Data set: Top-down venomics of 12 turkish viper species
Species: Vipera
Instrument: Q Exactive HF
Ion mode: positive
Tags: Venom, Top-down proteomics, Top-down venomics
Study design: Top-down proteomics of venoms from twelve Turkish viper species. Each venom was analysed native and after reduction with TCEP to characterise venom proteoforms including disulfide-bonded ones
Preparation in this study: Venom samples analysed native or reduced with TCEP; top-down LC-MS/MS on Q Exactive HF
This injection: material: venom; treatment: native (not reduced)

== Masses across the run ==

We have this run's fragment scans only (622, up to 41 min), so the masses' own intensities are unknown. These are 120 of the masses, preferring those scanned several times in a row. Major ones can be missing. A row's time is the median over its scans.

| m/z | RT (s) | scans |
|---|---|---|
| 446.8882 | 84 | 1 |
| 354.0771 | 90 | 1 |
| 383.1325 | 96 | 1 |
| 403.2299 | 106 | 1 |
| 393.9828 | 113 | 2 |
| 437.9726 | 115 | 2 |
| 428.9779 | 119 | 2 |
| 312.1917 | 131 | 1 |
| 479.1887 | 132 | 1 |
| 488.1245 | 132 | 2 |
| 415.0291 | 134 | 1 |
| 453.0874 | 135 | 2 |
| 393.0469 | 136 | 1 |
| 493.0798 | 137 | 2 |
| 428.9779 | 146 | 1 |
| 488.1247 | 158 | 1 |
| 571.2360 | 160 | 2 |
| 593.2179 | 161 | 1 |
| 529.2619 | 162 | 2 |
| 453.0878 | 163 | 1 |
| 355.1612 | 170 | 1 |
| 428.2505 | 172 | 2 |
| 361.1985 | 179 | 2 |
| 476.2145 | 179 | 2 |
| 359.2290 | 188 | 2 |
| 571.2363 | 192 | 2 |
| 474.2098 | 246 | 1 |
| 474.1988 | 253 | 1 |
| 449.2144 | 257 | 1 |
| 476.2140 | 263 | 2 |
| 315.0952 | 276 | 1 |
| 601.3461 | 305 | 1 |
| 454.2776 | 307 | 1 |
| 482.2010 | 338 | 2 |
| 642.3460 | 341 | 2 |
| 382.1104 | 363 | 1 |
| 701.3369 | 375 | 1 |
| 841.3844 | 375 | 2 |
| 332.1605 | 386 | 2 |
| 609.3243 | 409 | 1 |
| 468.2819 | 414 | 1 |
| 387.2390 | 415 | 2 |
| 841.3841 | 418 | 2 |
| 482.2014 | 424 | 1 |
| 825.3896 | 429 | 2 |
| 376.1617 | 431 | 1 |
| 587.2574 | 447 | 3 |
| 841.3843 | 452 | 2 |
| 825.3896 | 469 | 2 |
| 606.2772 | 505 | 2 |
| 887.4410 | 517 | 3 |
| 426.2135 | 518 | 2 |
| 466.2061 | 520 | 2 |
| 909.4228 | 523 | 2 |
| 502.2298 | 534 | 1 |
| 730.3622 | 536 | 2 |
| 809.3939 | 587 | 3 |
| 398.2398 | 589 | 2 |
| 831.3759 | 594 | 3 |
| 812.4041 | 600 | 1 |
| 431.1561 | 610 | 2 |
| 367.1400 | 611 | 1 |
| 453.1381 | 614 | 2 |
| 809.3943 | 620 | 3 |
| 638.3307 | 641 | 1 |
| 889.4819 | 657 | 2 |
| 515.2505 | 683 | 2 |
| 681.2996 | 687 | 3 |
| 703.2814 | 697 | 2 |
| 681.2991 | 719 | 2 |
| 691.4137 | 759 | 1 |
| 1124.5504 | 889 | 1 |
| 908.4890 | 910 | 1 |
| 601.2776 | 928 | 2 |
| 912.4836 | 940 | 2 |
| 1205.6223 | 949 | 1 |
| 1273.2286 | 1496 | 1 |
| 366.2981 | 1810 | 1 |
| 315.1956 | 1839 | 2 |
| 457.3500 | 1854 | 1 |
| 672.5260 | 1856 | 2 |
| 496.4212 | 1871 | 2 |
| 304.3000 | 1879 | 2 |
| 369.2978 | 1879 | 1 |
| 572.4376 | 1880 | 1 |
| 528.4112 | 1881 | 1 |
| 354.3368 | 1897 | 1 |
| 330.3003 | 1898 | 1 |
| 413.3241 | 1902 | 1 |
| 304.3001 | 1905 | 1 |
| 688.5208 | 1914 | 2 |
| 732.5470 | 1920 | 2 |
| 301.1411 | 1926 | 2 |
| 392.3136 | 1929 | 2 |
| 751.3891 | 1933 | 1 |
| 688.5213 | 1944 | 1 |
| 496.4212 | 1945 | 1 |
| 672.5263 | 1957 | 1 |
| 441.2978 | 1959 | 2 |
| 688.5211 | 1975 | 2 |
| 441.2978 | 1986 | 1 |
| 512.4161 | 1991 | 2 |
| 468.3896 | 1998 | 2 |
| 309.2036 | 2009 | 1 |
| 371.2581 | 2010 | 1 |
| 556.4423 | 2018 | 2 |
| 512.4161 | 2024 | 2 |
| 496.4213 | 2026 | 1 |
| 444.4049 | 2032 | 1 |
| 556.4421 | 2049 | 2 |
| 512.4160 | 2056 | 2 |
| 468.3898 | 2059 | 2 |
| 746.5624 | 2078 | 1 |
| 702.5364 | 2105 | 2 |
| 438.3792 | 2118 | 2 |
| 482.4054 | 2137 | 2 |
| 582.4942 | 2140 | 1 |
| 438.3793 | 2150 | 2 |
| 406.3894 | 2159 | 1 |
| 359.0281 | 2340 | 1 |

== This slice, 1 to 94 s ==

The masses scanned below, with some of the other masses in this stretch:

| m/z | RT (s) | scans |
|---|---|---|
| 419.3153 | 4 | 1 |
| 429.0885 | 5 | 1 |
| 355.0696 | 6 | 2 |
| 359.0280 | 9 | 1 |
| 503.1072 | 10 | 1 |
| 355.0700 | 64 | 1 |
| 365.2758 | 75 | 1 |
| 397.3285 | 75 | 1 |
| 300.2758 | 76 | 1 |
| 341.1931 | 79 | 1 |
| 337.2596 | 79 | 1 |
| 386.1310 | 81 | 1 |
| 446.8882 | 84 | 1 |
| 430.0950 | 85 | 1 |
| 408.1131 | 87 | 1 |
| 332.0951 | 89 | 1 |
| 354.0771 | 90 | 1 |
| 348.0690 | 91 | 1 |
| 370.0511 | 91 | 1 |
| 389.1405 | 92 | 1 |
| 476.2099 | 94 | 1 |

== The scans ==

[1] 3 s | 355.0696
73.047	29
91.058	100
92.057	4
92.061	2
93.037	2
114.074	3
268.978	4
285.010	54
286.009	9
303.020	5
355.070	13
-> Reads as siloxane background ion.

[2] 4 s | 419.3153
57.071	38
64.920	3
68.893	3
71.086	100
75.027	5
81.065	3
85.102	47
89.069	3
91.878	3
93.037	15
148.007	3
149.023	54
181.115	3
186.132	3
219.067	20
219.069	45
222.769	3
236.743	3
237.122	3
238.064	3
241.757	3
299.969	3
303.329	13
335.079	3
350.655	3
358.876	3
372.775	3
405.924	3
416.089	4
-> Likely formula C26H42O4 ([M+H]+, ion C26H43O4+). Class: Benzene and substituted derivatives. This scan alone may not settle the call.
Annotated peaks: 57.071 C4H9+ | 71.086 C5H11+ | 85.102 C6H13+ | 149.023 C8H5O3+
Chance of each structure for C26H42O4 [M+H]+: Maxacalcitol, C=C1C(=CC=C2CCCC3(C)C2CCC3C(C)OCCC(C)(C)O)CC(O)CC1O: 0.29 | Diisononyl phthalate, CC(C)CCCCCCOC(=O)c1ccccc1C(=O)OCCCCCCC(C)C: 0.08 | Octyl decyl phthalate, CCCCCCCCCCOC(=O)c1ccccc1C(=O)OCCCCCCCC: 0.05 | not listed: 0.58

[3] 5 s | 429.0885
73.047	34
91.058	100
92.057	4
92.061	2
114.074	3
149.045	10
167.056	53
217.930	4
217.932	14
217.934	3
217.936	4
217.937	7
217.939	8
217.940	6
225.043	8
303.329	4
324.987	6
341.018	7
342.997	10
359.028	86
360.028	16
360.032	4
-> Reads as siloxane background ion.

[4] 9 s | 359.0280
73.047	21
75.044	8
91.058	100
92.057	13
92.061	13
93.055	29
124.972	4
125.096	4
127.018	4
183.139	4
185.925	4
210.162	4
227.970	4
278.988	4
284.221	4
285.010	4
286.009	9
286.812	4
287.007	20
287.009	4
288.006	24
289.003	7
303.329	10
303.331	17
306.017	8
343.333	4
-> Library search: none. No formula scored well. Low-mass fragments fit 93.055 C3H9O3+, 75.044 C3H7O2+.

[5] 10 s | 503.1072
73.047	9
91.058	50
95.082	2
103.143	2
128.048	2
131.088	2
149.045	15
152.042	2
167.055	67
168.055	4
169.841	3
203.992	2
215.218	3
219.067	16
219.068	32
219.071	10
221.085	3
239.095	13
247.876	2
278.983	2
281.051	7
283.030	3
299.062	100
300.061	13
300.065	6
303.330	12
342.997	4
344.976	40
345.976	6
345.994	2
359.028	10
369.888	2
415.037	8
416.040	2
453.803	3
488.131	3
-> Reads as siloxane background ion.

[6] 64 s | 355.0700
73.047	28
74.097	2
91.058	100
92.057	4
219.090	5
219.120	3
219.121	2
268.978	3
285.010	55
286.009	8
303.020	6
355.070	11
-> Reads as siloxane background ion.

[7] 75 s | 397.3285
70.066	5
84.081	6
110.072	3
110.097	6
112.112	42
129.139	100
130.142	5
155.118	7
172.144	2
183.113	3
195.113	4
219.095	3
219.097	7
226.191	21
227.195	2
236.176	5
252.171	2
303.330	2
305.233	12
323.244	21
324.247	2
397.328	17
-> Best ion formula, uncertain: C20H41N6O2+.
Annotated peaks: 70.066 C4H8N+ | 84.081 C5H10N+ | 110.097 C7H12N+ | 112.112 C7H14N+ | 129.139 C7H17N2+ | 155.118 C8H15N2O+ | 226.191 C12H24N3O+ | 236.176 C13H22N3O+ | 397.328 precursor

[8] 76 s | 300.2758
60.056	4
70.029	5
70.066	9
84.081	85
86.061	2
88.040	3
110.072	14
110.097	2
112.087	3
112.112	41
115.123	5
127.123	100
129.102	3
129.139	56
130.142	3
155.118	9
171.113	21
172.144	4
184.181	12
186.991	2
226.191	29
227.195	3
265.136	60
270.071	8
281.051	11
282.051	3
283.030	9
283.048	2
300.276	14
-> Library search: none. No formula scored well. Low-mass fragments fit 129.139 C7H17N2+, 127.123 C7H15N2+, 84.081 C5H10N+, 70.066 C4H8N+. Commonly read as 84.081 (lysine or pipecolate immonium), though other structures fit.

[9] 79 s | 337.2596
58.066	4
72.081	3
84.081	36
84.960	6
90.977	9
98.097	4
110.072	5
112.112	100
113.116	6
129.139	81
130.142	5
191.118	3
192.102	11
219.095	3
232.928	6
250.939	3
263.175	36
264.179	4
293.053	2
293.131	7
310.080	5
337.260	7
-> Likely formula C18H32N4O2 ([M+H]+, ion C18H33N4O2+).
Annotated peaks: 84.081 C5H10N+ | 98.097 C6H12N+ | 110.072 C5H8N3+ | 112.112 C7H14N+ | 129.139 C7H17N2+ | 192.102 C11H14NO2+ | 263.175 C15H23N2O2+ (loss of C3H10N2) | 337.260 precursor
Chance of each structure for C18H32N4O2 [M+H]+: NCCCNCCCCNCCCNC(=O)Cc1ccc(O)cc1: 0.21 | NCCCNCCCCNCCCNC(=O)Cc1ccccc1O: 0.11 | NCCCNCCCCNCCCNC(=O)Cc1cccc(O)c1: 0.07 | not listed: 0.61

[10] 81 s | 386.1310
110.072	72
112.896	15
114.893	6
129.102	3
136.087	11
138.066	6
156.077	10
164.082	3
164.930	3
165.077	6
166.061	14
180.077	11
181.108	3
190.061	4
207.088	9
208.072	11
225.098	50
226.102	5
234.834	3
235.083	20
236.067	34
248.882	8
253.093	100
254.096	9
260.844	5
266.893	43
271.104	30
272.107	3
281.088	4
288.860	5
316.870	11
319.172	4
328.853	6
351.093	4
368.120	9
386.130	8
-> Best ion formula, uncertain: C14H20N5O8+.
Annotated peaks: 110.072 C5H8N3+ | 136.087 C7H10N3+ | 138.066 C6H8N3O+ | 156.077 C6H10N3O2+ | 166.061 C7H8N3O2+ | 180.077 C8H10N3O2+ | 190.061 C9H8N3O2+ | 208.072 C9H10N3O3+ | 236.067 C10H10N3O4+ | 386.130 precursor
Chance of each structure for C14H19N5O8 [M+H]+: NC(Cc1cnc[nH]1)C(=O)NC(CC(=O)O)C(=O)NC(CC(=O)O)C(=O)O: 0.19 | NC(CC(=O)O)C(=O)NC(Cc1cnc[nH]1)C(=O)NC(CC(=O)O)C(=O)O: 0.18 | NC(CC(=O)O)C(=O)NC(CC(=O)O)C(=O)NC(Cc1cnc[nH]1)C(=O)O: 0.09 | not listed: 0.54

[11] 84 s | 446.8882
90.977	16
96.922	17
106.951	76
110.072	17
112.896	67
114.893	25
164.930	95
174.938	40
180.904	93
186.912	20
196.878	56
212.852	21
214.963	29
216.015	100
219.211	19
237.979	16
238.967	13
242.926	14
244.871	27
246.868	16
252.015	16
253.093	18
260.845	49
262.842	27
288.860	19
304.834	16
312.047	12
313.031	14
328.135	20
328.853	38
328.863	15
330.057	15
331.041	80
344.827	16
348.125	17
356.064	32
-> Reads as inorganic or metal-containing ion.

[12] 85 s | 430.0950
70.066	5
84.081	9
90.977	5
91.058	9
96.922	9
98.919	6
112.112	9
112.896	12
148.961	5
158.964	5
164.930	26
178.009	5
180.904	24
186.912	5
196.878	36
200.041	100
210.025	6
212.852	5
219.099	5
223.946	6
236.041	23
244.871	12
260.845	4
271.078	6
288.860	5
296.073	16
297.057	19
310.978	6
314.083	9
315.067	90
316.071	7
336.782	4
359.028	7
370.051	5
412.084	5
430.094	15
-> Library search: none. No formula scored well. Low-mass fragments fit 112.112 C7H14N+, 84.081 C5H10N+, 70.066 C4H8N+.

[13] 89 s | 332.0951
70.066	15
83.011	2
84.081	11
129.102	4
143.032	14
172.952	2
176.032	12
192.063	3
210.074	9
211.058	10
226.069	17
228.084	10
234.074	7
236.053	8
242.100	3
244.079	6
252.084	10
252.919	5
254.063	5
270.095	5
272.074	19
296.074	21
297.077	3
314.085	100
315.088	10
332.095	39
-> [M+Na]+ of C11H19NO9; best candidate, uncertain: N-acetylneuraminate, CC(=O)NC1C(O)CC(O)(C(=O)O)OC1C(O)C(O)CO.

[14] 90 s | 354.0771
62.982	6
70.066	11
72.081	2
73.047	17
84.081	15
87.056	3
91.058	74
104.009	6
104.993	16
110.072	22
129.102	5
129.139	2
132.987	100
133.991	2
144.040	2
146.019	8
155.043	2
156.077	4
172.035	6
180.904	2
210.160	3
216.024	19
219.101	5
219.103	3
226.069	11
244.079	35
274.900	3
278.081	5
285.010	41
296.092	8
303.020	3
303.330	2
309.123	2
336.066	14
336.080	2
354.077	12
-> Elutes with scan 13, and together they fit one molecule, C11H19NO9, as [M+Na]+ there and [M+2Na-H]+ here. Without that clue: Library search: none. No formula scored well. Low-mass fragments fit 110.072 C5H8N3+, 84.081 C5H10N+, 70.066 C4H8N+. Commonly read as 110.072 (histidine immonium), though other structures fit.

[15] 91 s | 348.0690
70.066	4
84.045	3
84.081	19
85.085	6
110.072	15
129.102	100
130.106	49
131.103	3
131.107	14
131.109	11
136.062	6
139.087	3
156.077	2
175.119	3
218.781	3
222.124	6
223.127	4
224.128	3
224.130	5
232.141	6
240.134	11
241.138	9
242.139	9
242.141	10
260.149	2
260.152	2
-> Comes out with scan 13, and the two masses fit one molecule, C11H19NO9, as [M+Na]+ there and [M+K]+ here. From this scan alone: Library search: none. No formula scored well. Low-mass fragments fit 136.062 C5H6N5+, 129.102 C6H13N2O+, 110.072 C5H8N3+, 84.081 C5H10N+. Commonly read as 110.072 (histidine immonium), 84.081 (lysine or pipecolate immonium), though other structures fit.

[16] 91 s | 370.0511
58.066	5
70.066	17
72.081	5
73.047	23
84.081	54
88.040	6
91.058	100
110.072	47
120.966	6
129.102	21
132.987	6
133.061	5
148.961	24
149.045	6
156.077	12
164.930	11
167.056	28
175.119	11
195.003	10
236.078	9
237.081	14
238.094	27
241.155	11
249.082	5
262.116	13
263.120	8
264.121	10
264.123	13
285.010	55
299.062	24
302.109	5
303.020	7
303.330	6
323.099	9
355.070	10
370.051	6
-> Ion formula C11H18KNNaO9+; adduct and structure open. Another ion of the same compound would help confirm this. Much of the strong signal is not assigned to this ion.

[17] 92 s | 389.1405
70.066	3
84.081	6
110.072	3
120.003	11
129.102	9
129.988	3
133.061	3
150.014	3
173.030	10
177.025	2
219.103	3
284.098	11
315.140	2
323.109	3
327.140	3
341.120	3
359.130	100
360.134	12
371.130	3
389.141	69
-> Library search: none. No formula scored well. Neutral losses: CH2O to 359.130. Low-mass fragments fit 129.102 C6H13N2O+, 84.081 C5H10N+.

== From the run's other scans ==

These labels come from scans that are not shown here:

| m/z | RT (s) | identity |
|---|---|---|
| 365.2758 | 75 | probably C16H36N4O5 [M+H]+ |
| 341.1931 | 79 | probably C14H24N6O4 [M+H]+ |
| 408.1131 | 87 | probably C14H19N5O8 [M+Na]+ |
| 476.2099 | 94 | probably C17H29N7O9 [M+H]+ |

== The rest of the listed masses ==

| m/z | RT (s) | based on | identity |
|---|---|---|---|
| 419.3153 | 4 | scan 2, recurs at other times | probably C26H42O4 [M+H]+ (perhaps background, or a peak's tail) |
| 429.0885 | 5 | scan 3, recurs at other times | probably a siloxane background ion (perhaps background, or a peak's tail) |
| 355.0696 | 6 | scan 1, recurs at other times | probably a siloxane background ion (perhaps background, or a peak's tail) |
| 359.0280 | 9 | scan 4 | not assigned |
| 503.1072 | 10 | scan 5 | probably a siloxane background ion |
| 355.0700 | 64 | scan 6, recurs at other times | probably a siloxane background ion (perhaps background, or a peak's tail) |
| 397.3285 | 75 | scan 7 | tentatively C20H41N6O2+ |
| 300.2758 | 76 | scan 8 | not assigned |
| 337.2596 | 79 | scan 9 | probably C18H32N4O2 [M+H]+ |
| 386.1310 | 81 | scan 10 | tentatively C14H20N5O8+ |
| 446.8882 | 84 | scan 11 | probably an inorganic or metal-containing ion |
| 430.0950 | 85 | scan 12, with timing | probably [M+2Na-H]+ of the molecule that gives 408.1131 (C14H19N5O8) |
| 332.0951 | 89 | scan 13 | tentatively N-acetylneuraminate, C11H19NO9 [M+Na]+ |
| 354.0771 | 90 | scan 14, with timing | probably [M+2Na-H]+ of the molecule that gives 332.0951 (tentatively N-acetylneuraminate) |
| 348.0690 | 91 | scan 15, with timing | probably [M+K]+ of the molecule that gives 332.0951 (tentatively N-acetylneuraminate) |
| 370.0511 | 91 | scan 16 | probably C11H18KNNaO9+ (the spectrum may be mixed) |
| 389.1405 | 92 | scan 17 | not assigned |

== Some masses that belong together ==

- At 87 s, 2 masses probably come from one molecule, C14H19N5O8: 408.1131 [M+Na]+ and 430.0950 [M+2Na-H]+.
- At 89 s, 3 masses probably come from one molecule, tentatively N-acetylneuraminate (C11H19NO9): 332.0951 [M+Na]+, 348.0690 [M+K]+ and 354.0771 [M+2Na-H]+.